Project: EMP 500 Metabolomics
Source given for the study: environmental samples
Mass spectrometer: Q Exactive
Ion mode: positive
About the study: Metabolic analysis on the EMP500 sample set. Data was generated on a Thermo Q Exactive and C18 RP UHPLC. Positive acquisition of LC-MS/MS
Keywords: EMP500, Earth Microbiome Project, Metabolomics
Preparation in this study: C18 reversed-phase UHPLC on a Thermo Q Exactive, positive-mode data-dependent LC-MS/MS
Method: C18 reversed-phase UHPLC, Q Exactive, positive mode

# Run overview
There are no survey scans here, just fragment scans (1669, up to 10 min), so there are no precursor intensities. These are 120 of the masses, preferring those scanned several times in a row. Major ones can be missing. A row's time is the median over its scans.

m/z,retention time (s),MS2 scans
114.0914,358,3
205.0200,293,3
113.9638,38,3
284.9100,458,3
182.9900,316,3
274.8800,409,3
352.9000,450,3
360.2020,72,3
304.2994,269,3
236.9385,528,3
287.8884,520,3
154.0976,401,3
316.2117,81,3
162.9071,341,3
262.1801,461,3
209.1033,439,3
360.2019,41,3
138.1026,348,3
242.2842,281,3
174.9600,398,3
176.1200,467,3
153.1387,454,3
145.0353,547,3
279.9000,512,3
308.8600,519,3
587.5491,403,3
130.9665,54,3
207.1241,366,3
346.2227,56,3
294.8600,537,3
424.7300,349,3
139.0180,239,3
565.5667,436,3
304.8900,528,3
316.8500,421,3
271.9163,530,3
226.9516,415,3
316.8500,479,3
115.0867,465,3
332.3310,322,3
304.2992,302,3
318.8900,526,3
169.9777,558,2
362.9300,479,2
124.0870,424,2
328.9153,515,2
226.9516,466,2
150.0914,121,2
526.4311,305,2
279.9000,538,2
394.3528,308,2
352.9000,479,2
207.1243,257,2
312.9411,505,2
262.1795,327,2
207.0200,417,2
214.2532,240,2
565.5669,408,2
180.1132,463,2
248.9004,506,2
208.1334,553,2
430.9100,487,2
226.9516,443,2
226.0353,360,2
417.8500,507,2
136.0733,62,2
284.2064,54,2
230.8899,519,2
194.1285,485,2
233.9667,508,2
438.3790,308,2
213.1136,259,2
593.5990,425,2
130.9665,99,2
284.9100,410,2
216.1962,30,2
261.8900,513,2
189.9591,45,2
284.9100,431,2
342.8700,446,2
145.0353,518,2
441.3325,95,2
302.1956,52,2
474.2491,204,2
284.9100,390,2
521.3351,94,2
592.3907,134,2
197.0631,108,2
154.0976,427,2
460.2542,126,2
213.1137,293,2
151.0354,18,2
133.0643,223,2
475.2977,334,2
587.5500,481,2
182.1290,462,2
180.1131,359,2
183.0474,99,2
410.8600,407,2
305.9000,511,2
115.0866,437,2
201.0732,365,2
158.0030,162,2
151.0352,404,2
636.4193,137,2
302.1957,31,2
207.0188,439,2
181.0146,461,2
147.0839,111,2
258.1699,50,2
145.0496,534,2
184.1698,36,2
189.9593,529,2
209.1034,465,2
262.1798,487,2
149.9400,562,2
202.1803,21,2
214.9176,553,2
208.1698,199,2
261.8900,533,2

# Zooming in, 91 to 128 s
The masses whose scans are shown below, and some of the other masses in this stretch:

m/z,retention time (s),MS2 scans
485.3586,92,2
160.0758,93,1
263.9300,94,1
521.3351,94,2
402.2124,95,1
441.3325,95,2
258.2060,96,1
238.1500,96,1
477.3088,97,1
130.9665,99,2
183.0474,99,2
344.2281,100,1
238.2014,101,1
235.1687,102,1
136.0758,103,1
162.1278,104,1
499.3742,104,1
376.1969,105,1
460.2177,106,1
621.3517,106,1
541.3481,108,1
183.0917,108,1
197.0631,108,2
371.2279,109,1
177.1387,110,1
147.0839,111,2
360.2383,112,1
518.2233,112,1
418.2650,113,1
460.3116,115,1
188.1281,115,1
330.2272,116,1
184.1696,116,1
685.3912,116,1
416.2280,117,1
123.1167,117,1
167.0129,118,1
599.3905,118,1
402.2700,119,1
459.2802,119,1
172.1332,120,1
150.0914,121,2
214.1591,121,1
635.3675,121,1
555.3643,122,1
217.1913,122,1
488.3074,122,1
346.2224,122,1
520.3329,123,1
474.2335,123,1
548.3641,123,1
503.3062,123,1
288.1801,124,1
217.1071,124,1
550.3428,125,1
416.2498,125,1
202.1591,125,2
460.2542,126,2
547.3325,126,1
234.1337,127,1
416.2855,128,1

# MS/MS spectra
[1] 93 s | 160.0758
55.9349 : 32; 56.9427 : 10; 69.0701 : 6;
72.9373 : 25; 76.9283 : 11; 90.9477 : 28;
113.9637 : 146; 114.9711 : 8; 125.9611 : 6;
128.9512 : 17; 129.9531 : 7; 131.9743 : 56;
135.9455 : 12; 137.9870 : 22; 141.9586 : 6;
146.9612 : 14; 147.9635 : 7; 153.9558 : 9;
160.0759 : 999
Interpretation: Reads as inorganic or metal-containing ion.

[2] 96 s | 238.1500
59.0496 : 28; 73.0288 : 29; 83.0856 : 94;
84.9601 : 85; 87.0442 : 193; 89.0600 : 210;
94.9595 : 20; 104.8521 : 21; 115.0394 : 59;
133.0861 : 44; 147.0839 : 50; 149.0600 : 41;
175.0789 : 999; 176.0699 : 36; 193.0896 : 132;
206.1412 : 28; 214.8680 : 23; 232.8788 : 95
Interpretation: Unknown.

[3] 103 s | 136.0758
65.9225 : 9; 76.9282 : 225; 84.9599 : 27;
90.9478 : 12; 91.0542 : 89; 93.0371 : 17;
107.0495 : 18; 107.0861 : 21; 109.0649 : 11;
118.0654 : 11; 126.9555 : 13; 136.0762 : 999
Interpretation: The ion is C8H10NO+. A better scan would help confirm this.

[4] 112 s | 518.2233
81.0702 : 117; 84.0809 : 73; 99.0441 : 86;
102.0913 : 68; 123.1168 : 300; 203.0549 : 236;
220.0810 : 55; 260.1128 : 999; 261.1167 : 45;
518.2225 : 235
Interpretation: Best ion formula, uncertain: C23H36NO12+. This ion alone may not settle the call.
Assigned peaks: 81.0702 C6H9+; 84.0809 C5H10N+; 99.0441 C5H7O2+; 102.0913 C5H12NO+; 123.1168 C9H15+; 203.0549 C8H11O6+; 220.0810 C8H14NO6+; 260.1128 C11H18NO6+; 518.2225 precursor

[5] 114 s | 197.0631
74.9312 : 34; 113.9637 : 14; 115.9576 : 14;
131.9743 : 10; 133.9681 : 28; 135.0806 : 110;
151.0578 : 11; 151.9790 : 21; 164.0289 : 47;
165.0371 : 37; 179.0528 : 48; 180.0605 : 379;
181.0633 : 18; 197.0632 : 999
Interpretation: The ion is C10H13O2S+.
Assigned peaks: 135.0806 C9H11O+ (CH2OS lost); 164.0289 C9H8OS+•; 165.0371 C9H9OS+ (CH4O lost); 179.0528 C10H11OS+ (H2O lost); 180.0605 C10H12OS+•; 197.0632 precursor

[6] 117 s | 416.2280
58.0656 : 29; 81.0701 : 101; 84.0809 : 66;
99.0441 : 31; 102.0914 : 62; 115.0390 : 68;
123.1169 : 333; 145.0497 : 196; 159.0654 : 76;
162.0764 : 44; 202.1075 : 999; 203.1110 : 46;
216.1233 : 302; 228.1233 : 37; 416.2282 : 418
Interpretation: Likely formula C20H33NO8 ([M+H]+, ion C20H34NO8+).
Assigned peaks: 81.0701 C6H9+; 84.0809 C5H10N+; 102.0914 C5H12NO+; 115.0390 C5H7O3+; 123.1169 C9H15+; 145.0497 C6H9O4+; 159.0654 C7H11O4+; 162.0764 C6H12NO4+; 202.1075 C9H16NO4+; 216.1233 C10H18NO4+; 416.2282 precursor

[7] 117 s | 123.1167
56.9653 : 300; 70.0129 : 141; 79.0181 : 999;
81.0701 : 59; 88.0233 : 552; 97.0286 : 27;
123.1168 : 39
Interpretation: Best ion formula, uncertain: C9H15+. Much of the strong signal is not assigned to this ion.

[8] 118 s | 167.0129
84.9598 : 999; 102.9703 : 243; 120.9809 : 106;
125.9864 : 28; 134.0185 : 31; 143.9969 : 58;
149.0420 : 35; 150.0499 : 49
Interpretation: Reads as inorganic or metal-containing ion.

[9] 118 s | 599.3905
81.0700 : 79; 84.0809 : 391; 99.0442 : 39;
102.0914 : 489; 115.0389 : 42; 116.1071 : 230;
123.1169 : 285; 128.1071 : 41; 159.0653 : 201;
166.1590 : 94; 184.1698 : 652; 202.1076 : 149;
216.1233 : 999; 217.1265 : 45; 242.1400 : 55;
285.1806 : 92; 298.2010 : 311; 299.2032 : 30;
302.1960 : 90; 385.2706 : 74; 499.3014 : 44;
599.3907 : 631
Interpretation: Best ion formula, uncertain: C31H55N2O9+.
Assigned peaks: 81.0700 C6H9+; 84.0809 C5H10N+; 102.0914 C5H12NO+; 115.0389 C5H7O3+; 116.1071 C6H14NO+; 123.1169 C9H15+; 128.1071 C7H14NO+; 159.0653 C7H11O4+; 166.1590 C11H20N+; 184.1698 C11H22NO+; 202.1076 C9H16NO4+; 216.1233 C10H18NO4+; 242.1400 C12H20NO4+; 285.1806 C14H25N2O4+; 298.2010 C16H28NO4+; 302.1960 C15H28NO5+; 385.2706 C20H37N2O5+; 499.3014 C25H43N2O8+; 599.3907 precursor

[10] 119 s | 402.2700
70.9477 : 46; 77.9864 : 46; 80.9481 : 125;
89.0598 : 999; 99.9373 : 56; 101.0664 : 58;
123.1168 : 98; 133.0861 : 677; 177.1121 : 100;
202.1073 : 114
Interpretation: Likely formula C17H36O9 ([M+NH4]+, ion C17H40NO9+). Class: Organooxygen compounds.
Chance of each structure for C17H36O9 [M+NH4]+: COCCOCCOCCOCCOCCOCCOCCOCCO: 23%; OCCOCCOCCOCCCOCCOCCOCCOCCO (in silico): 6%; OCCOCCOCCCOCCOCCOCCOCCOCCO (in silico): 3%; something else: 68%
Assigned peaks: 89.0598 C4H9O2+; 123.1168 C9H15+; 133.0861 C6H13O3+; 177.1121 C8H17O4+; 202.1073 C9H16NO4+

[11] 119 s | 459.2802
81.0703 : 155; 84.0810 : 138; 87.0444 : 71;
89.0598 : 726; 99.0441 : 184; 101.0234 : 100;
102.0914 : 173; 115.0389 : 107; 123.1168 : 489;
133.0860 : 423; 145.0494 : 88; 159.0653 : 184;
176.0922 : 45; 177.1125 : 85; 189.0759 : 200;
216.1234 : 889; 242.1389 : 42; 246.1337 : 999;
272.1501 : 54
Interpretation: By mass alone: 133.0860 C6H13O3+, 123.1168 C9H15+, 115.0389 C5H7O3+, 101.0234 C4H5O3+, 99.0441 C5H7O2+, 89.0598 C4H9O2+, 87.0444 C4H7O2+, 84.0810 C5H10N+, 81.0703 C6H9+.

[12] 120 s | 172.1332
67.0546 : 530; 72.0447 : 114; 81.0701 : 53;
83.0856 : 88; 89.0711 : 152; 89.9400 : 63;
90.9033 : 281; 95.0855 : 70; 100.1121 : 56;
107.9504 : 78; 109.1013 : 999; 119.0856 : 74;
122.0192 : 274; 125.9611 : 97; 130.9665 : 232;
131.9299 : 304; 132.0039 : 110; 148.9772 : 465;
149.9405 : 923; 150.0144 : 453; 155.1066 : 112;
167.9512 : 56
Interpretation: The ion is C9H18NO2+. A better scan would help confirm this.

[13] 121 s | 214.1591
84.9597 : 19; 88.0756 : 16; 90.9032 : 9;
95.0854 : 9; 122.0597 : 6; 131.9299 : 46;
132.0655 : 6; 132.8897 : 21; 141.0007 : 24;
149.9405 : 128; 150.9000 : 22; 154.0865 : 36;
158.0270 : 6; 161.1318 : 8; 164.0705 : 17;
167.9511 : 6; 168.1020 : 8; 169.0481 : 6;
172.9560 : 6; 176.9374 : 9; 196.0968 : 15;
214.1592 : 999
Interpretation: Best ion formula, uncertain: C15H20N+. This ion alone may not settle the call.

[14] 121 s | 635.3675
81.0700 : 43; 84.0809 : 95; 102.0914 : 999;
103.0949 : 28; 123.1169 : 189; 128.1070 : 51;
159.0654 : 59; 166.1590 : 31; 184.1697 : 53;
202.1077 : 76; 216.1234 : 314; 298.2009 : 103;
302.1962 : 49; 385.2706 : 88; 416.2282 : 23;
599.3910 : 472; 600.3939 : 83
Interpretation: Precursor loses HCl to 599.3910. By mass alone: 123.1169 C9H15+, 102.0914 C5H12NO+, 84.0809 C5H10N+.

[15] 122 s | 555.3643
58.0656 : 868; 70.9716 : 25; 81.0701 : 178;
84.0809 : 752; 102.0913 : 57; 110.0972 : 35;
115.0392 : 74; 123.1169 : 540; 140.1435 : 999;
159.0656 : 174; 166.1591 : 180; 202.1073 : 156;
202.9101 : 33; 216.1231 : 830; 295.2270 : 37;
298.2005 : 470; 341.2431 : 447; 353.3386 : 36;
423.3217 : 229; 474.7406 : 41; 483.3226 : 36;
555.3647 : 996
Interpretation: Likely formula C29H50N2O8 ([M+H]+, ion C29H51N2O8+).
Assigned peaks: 58.0656 C3H8N+; 81.0701 C6H9+; 84.0809 C5H10N+; 102.0913 C5H12NO+; 115.0392 C5H7O3+; 123.1169 C9H15+; 140.1435 C9H18N+; 159.0656 C7H11O4+; 166.1591 C11H20N+; 202.1073 C9H16NO4+; 216.1231 C10H18NO4+; 298.2005 C16H28NO4+; 341.2431 C18H33N2O4+; 423.3217 C24H43N2O4+; 555.3647 precursor

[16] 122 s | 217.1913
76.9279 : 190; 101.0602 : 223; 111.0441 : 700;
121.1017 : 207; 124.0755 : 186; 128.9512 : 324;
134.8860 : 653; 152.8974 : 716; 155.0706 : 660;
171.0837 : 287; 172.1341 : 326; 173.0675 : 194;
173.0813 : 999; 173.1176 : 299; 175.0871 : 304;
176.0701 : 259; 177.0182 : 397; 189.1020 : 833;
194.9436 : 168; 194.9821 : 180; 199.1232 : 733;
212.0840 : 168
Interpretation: The ion is C11H25N2O2+. A better scan would help confirm this.

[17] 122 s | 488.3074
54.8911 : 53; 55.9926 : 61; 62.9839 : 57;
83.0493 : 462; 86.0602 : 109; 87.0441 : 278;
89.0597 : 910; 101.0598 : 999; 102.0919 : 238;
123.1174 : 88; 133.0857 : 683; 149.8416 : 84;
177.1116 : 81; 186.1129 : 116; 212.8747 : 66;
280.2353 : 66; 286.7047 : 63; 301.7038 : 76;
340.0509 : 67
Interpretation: The ion is C21H46NO11+.
Assigned peaks: 83.0493 C5H7O+; 87.0441 C4H7O2+; 89.0597 C4H9O2+; 101.0598 C5H9O2+; 123.1174 C9H15+; 133.0857 C6H13O3+; 177.1116 C8H17O4+; 186.1129 C9H16NO3+

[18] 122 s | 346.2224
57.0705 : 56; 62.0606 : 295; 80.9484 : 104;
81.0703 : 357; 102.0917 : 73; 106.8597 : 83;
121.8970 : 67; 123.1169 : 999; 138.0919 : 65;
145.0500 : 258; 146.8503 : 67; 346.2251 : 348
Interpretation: Likely formula C17H31NO6 ([M+H]+, ion C17H32NO6+).
Chance of each structure for C17H31NO6 [M+H]+: CC1(C)CC(OC(=O)CCC(=O)OCCO)CC(C)(C)N1CCO (in silico): 14%; something else: 86%
Assigned peaks: 57.0705 C4H9+; 62.0606 C2H8NO+; 81.0703 C6H9+; 102.0917 C5H12NO+; 123.1169 C9H15+; 138.0919 C8H12NO+; 145.0500 C6H9O4+; 346.2251 precursor

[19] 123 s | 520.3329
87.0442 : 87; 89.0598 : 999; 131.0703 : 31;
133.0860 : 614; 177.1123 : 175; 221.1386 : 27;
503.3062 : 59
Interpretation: Neutral formula C22H46O12 ([M+NH4]+); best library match undecaethylene glycol, SMILES OCCOCCOCCOCCOCCOCCOCCOCCOCCOCCOCCO. No standard was run, so an isomer is possible. (Organic oxygen compounds > Organooxygen compounds).
Assigned peaks: 87.0442 C4H7O2+; 89.0598 C4H9O2+; 131.0703 C6H11O3+; 133.0860 C6H13O3+; 177.1123 C8H17O4+; 221.1386 C10H21O5+; 503.3062 C22H47O12+ (NH3 lost)

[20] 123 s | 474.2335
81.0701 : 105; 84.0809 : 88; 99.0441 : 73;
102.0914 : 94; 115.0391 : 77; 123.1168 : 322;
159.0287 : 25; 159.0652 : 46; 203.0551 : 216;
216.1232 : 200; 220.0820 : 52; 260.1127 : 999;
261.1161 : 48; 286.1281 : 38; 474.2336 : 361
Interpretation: Best ion formula, uncertain: C22H36NO10+.
Assigned peaks: 81.0701 C6H9+; 84.0809 C5H10N+; 99.0441 C5H7O2+; 102.0914 C5H12NO+; 115.0391 C5H7O3+; 123.1168 C9H15+; 159.0652 C7H11O4+; 203.0551 C8H11O6+; 216.1232 C10H18NO4+; 220.0820 C8H14NO6+; 260.1127 C11H18NO6+; 474.2336 precursor

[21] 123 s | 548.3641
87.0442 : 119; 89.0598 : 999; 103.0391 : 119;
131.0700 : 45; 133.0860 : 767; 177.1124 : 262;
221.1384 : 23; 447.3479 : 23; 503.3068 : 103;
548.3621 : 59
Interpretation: Likely formula C24H50O12 ([M+NH4]+, ion C24H54NO12+).
Chance of each structure for C24H50O12 [M+NH4]+: CCOCCOCCOCCOCCOCCOCCOCCOCCOCCOCCOCCO (in silico): 13%; something else: 87%
Assigned peaks: 87.0442 C4H7O2+; 89.0598 C4H9O2+; 103.0391 C4H7O3+; 131.0700 C6H11O3+; 133.0860 C6H13O3+; 177.1124 C8H17O4+; 503.3068 C22H47O12+ (C2H7N lost); 548.3621 precursor

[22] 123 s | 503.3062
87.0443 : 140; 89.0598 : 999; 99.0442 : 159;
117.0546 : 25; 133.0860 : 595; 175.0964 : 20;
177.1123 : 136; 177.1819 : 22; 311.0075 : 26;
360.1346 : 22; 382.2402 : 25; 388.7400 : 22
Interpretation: Appears at about the same time as scan 19, and together they fit one molecule, C22H46O12, as [M+NH4]+ there and [M+H]+ here. Level 2: undecaethylene glycol | C22H46O12 | [M+H]+ | OCCOCCOCCOCCOCCOCCOCCOCCOCCOCCOCCO.
Assigned peaks: 87.0443 C4H7O2+; 89.0598 C4H9O2+; 133.0860 C6H13O3+; 175.0964 C8H15O4+; 177.1123 C8H17O4+

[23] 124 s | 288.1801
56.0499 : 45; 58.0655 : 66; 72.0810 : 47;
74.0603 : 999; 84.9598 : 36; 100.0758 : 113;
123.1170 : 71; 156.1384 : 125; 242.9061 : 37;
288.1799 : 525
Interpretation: Likely formula C14H25NO5 ([M+H]+, ion C14H26NO5+).
Chance of each structure for C14H25NO5 [M+H]+: COC(=O)CCC(=O)OC1CC(C)(C)N(O)C(C)(C)C1: 16%; CC1(C)CC(OC(=O)CCCC(=O)O)CC(C)(C)N1O (in silico): 11%; CC(CC(=O)O)C(=O)OC1CC(C)(C)N(O)C(C)(C)C1: 4%; something else: 69%
Assigned peaks: 56.0499 C3H6N+; 58.0655 C3H8N+; 72.0810 C4H10N+; 74.0603 C3H8NO+; 100.0758 C5H10NO+; 123.1170 C9H15+; 156.1384 C9H18NO+; 288.1799 precursor

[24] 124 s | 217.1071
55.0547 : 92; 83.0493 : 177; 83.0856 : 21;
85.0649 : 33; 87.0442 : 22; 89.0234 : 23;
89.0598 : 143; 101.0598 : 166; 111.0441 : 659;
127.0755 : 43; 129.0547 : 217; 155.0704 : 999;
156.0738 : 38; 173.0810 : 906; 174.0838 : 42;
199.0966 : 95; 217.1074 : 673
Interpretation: The ion is C10H17O5+.
Assigned peaks: 55.0547 C4H7+; 83.0493 C5H7O+; 89.0598 C4H9O2+; 101.0598 C5H9O2+; 111.0441 C6H7O2+; 127.0755 C7H11O2+ (C3H6O3 lost); 129.0547 C6H9O3+ (C4H8O2 lost); 155.0704 C8H11O3+ (C2H6O2 lost); 173.0810 C8H13O4+ (C2H4O lost); 199.0966 C10H15O4+ (H2O lost); 217.1074 precursor

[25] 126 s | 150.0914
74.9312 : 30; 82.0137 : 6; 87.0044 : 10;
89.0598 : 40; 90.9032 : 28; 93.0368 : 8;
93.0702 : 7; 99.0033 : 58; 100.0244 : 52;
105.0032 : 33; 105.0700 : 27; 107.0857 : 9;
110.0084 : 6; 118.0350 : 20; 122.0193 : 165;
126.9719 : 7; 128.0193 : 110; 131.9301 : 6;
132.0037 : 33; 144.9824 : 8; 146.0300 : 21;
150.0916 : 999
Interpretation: The ion is C9H12NO+. A better scan would help confirm this.

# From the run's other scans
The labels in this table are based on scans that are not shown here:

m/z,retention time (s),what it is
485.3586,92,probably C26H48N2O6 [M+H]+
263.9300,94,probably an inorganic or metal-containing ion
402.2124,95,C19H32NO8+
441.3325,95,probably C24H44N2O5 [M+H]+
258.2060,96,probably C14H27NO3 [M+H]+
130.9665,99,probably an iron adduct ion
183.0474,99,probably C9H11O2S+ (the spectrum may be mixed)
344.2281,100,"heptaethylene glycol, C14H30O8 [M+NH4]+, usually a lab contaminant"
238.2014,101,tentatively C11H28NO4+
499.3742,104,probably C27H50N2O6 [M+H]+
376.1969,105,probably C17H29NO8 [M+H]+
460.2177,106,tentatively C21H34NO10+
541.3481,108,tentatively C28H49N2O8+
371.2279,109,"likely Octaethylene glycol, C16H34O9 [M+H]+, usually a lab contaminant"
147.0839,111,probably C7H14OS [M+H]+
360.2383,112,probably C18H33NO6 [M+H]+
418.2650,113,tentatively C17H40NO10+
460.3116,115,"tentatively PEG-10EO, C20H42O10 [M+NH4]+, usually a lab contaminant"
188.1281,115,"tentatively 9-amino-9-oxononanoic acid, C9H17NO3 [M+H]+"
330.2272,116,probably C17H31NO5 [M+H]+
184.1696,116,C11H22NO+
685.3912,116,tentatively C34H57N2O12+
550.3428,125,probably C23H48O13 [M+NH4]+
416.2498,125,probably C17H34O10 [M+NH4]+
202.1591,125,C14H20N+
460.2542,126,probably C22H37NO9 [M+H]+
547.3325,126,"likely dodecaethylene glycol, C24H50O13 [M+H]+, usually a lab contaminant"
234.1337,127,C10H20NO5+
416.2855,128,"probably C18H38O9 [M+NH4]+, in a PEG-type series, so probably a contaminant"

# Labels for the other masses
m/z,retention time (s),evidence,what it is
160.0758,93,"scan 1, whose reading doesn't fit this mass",not assigned
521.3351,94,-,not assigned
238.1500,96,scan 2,not assigned
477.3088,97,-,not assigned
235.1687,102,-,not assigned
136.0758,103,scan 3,probably C8H10NO+
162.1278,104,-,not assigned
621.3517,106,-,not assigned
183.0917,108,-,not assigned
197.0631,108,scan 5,C10H13O2S+
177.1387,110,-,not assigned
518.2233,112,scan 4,tentatively C23H36NO12+
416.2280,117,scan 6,probably C20H33NO8 [M+H]+
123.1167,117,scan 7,tentatively C9H15+ (the spectrum may be mixed)
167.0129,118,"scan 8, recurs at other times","probably an inorganic or metal-containing ion (perhaps background, or a peak's tail)"
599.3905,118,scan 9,tentatively C31H55N2O9+
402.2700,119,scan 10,probably C17H36O9 [M+NH4]+
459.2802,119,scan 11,not assigned
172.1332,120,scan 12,probably C9H18NO2+
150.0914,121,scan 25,probably C9H12NO+
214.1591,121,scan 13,tentatively C15H20N+
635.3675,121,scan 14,not assigned
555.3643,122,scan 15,probably C29H50N2O8 [M+H]+
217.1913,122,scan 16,probably C11H25N2O2+
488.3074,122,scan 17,C21H46NO11+
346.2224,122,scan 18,probably C17H31NO6 [M+H]+
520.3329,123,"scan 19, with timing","probably [M+NH4]+ of the molecule that gives 503.3062 (putatively undecaethylene glycol), usually a lab contaminant"
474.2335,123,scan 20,tentatively C22H36NO10+
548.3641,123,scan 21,"probably C24H50O12 [M+NH4]+, in a PEG-type series, so probably a contaminant"
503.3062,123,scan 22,"putatively undecaethylene glycol, C22H46O12 [M+H]+, usually a lab contaminant"
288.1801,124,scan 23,probably C14H25NO5 [M+H]+
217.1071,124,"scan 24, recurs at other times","C10H17O5+ (perhaps background, or a peak's tail)"

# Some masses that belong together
- At 123 s, 2 masses probably come from one molecule, putatively undecaethylene glycol (C22H46O12), usually a lab contaminant: 503.3062 [M+H]+ and 520.3329 [M+NH4]+.